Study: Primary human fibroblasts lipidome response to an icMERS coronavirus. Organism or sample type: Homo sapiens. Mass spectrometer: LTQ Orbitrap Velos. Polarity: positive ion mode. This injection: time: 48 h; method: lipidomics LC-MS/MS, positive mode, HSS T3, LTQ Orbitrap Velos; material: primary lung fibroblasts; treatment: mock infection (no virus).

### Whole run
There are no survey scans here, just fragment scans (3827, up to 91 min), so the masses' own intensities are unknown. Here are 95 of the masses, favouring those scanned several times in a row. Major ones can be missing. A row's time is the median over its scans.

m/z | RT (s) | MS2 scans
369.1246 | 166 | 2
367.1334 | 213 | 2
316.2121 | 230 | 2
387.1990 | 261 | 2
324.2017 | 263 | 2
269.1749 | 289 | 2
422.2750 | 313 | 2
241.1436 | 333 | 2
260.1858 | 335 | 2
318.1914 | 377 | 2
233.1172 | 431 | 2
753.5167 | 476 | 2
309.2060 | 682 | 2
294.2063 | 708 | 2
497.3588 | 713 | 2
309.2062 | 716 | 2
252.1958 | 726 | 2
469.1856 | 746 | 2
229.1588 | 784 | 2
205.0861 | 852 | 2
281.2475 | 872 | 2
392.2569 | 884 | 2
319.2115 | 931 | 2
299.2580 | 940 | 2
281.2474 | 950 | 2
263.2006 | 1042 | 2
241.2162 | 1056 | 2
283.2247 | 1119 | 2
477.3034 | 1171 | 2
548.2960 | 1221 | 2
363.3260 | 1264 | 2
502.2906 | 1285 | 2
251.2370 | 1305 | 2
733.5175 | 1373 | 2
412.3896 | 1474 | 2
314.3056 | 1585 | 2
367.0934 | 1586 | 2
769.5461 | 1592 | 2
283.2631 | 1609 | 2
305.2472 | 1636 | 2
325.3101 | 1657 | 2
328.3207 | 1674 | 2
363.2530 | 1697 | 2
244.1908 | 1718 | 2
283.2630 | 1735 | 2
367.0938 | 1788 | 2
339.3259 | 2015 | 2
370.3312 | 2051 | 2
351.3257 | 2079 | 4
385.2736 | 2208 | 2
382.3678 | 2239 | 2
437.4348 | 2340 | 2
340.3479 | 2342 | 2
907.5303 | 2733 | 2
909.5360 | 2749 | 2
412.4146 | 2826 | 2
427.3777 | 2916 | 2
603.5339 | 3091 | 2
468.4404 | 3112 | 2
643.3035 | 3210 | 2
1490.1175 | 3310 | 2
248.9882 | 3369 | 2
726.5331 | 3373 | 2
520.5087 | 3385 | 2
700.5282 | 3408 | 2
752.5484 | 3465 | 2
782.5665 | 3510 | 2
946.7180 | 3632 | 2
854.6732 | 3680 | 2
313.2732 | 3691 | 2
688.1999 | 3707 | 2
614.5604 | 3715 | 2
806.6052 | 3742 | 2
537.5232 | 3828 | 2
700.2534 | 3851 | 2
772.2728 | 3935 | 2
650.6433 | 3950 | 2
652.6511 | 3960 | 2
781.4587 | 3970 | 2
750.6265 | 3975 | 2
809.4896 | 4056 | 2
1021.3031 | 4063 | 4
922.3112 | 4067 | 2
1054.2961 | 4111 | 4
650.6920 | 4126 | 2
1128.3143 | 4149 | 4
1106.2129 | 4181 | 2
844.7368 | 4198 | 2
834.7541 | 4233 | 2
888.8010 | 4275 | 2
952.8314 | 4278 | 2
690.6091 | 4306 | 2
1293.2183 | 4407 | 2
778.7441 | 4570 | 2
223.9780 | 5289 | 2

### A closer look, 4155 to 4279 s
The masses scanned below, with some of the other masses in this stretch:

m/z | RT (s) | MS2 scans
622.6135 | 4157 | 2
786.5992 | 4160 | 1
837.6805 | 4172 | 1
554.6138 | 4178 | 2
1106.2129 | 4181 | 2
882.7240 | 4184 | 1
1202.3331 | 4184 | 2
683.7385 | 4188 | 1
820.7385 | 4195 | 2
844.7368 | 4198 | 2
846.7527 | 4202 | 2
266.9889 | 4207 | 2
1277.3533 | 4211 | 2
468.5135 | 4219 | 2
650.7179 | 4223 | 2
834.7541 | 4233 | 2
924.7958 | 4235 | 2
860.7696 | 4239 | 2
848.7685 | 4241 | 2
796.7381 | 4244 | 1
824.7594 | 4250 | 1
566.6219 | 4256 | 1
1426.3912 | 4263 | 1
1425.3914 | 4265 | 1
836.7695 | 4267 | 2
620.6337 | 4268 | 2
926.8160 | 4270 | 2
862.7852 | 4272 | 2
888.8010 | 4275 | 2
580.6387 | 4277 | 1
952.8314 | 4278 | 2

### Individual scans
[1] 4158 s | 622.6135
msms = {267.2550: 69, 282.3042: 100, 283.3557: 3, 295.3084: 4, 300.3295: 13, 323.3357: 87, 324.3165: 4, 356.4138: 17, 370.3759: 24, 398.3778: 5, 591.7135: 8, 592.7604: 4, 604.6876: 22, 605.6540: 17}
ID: Ion formula probably C40H80NO3+. This scan alone may not settle the call.

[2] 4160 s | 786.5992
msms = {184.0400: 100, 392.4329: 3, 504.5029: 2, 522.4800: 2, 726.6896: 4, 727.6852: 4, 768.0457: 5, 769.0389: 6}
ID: Ion formula probably C44H85NO8P+. Likely class: Glycerophospholipids.
Annotated peaks: 184.0400: C11H6NO2+

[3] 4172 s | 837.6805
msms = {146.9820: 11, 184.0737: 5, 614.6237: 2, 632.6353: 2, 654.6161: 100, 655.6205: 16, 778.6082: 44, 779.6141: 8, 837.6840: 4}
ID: Ion C47H95N2NaO6P+, likely [M+Na]+ of C47H95N2O6P; structure open.
Annotated peaks: 837.6840: precursor; 778.6082: C44H86NNaO6P+ loss of C3H9N; 146.9820: C2H5NaO4P+

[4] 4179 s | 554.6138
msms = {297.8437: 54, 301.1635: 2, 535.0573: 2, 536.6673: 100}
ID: Likely inorganic or metal-containing ion.

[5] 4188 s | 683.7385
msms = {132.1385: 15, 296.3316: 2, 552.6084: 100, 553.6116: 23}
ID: Likely inorganic or metal-containing ion.

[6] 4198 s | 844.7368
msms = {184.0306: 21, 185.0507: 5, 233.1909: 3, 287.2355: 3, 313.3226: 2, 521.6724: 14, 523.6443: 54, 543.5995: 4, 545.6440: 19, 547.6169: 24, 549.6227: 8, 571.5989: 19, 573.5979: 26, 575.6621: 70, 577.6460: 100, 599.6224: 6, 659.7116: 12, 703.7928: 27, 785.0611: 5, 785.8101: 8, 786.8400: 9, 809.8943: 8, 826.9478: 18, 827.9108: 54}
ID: Ion formula probably C53H98NO6+.

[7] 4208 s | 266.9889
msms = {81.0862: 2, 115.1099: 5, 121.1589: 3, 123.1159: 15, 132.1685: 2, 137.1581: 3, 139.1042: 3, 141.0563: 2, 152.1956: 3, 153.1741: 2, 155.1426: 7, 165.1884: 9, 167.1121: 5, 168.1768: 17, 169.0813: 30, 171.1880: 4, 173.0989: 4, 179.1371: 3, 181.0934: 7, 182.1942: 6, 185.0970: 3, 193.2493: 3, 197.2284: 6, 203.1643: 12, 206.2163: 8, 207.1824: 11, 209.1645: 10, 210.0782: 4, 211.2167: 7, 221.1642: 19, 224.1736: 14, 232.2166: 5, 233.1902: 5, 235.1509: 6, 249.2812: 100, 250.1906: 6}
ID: Likely inorganic or metal-containing ion. This scan alone may not settle the call.

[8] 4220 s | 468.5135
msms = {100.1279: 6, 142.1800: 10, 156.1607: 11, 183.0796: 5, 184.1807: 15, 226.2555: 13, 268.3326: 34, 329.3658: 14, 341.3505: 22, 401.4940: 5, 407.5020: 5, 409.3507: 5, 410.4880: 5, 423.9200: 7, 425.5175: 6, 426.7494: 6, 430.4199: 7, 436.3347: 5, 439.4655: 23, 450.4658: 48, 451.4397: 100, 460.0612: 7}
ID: The ion is C31H66NO+. This scan alone may not settle the call. Some main peaks are unassigned, so the spectrum may be mixed.

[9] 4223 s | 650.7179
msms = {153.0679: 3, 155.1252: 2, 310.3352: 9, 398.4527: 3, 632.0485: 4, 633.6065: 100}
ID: Likely inorganic or metal-containing ion. This scan alone may not settle the call.

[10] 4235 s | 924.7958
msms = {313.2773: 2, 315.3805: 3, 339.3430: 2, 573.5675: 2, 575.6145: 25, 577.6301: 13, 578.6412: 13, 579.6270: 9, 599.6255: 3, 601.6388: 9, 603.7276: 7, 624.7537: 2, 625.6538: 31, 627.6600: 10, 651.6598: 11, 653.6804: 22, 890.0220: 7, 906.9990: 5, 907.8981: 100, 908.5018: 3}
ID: Ion formula probably C59H106NO6+. This scan alone may not settle the call.

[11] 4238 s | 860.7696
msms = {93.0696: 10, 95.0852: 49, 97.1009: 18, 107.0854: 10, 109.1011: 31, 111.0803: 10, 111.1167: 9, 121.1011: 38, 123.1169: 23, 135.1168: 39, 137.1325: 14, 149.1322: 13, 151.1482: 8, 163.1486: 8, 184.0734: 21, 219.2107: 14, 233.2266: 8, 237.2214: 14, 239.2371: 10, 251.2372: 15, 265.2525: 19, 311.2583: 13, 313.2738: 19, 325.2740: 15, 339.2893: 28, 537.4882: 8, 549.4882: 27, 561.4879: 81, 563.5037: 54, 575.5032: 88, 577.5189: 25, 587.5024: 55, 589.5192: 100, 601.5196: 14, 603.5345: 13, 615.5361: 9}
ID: Lipid: TG 51:3 (C54H98O6, [M+NH4]+).
Annotated peaks: 615.5361: C40H71O4+; 603.5345: C39H71O4+; 601.5196: C39H69O4+; 589.5192: C38H69O4+; 587.5024: C38H67O4+; 577.5189: C37H69O4+; 575.5032: C37H67O4+; 563.5037: C36H67O4+; 561.4879: C36H65O4+; 549.4882: C35H65O4+; 537.4882: C34H65O4+; 339.2893: C21H39O3+; 325.2740: C20H37O3+; 313.2738: C19H37O3+; 311.2583: C19H35O3+; 265.2525: C18H33O+; 251.2372: C17H31O+; 239.2371: C16H31O+; 237.2214: C16H29O+; 233.2266: C17H29+; 219.2107: C16H27+; 163.1486: C12H19+; 151.1482: C11H19+; 149.1322: C11H17+; 137.1325: C10H17+; 135.1168: C10H15+; 123.1169: C9H15+; 121.1011: C9H13+; 111.1167: C8H15+; 111.0803: C7H11O+; 109.1011: C8H13+; 107.0854: C8H11+; 97.1009: C7H13+; 95.0852: C7H11+; 93.0696: C7H9+

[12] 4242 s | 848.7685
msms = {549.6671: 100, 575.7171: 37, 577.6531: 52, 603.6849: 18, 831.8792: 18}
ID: Ion formula probably C53H102NO6+.

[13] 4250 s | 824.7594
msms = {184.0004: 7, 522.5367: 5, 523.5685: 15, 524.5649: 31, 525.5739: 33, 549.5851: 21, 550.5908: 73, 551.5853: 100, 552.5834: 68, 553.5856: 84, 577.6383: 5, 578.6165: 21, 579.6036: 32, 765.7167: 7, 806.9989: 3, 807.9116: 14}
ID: Ion formula probably C51H100NO6+. The selected precursor is its M+2 isotope peak.

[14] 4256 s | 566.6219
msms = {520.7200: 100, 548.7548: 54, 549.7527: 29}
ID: Ion formula probably C38H80NO+. This scan alone may not settle the call.

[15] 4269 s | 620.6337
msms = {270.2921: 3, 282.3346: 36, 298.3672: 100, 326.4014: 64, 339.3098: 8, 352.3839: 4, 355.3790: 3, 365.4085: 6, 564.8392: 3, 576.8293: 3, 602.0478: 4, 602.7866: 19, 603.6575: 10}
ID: The ion is C41H82NO2+. This scan alone may not settle the call.

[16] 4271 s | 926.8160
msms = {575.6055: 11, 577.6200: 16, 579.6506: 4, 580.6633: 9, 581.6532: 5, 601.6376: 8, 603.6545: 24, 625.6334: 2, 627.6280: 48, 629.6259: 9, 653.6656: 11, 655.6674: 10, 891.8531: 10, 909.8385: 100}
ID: Ion formula probably C59H108NO6+.

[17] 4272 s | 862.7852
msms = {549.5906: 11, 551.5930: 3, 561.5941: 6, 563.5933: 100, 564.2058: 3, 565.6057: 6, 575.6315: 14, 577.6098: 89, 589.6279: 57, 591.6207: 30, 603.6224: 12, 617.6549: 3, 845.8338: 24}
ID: Ion formula probably C54H104NO6+. This scan alone may not settle the call.

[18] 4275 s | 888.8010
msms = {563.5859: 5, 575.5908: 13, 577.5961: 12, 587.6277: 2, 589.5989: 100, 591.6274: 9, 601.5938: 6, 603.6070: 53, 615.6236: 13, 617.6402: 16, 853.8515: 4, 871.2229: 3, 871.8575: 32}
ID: Ion formula probably C56H106NO6+.

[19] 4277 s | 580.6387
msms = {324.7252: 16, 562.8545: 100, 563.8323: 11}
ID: Ion formula probably C39H82NO+.

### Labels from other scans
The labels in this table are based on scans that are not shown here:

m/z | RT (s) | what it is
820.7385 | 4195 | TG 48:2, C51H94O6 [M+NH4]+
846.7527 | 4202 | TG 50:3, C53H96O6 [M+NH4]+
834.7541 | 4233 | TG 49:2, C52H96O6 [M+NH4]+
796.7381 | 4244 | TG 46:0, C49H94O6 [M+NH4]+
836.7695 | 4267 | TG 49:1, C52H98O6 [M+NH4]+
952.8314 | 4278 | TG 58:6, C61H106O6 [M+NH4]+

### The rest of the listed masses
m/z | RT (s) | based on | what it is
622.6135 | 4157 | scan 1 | tentatively C40H80NO3+
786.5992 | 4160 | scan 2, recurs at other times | tentatively C44H85NO8P+ (perhaps background, or a peak's tail)
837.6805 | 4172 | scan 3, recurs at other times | probably C47H95N2O6P [M+Na]+ (perhaps background, or a peak's tail)
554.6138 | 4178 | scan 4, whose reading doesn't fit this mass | no label
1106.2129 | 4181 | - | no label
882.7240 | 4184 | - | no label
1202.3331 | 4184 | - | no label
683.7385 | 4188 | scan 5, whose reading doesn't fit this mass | no label
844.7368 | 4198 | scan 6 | tentatively C53H98NO6+
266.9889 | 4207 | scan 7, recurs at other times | probably an inorganic or metal-containing ion (perhaps background, or a peak's tail)
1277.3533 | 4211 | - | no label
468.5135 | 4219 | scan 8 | probably C31H66NO+ (the spectrum may be mixed)
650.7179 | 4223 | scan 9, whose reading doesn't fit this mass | no label
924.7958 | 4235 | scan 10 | tentatively C59H106NO6+
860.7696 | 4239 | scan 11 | TG 51:3, C54H98O6 [M+NH4]+
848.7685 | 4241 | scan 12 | tentatively C53H102NO6+
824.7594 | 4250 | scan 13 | perhaps an isotope peak of C51H100NO6+
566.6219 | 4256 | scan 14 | tentatively C38H80NO+
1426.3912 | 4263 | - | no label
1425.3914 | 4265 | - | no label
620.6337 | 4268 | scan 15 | probably C41H82NO2+
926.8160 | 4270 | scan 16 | tentatively C59H108NO6+
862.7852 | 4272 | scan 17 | tentatively C54H104NO6+
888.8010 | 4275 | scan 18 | tentatively C56H106NO6+
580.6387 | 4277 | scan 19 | tentatively C39H82NO+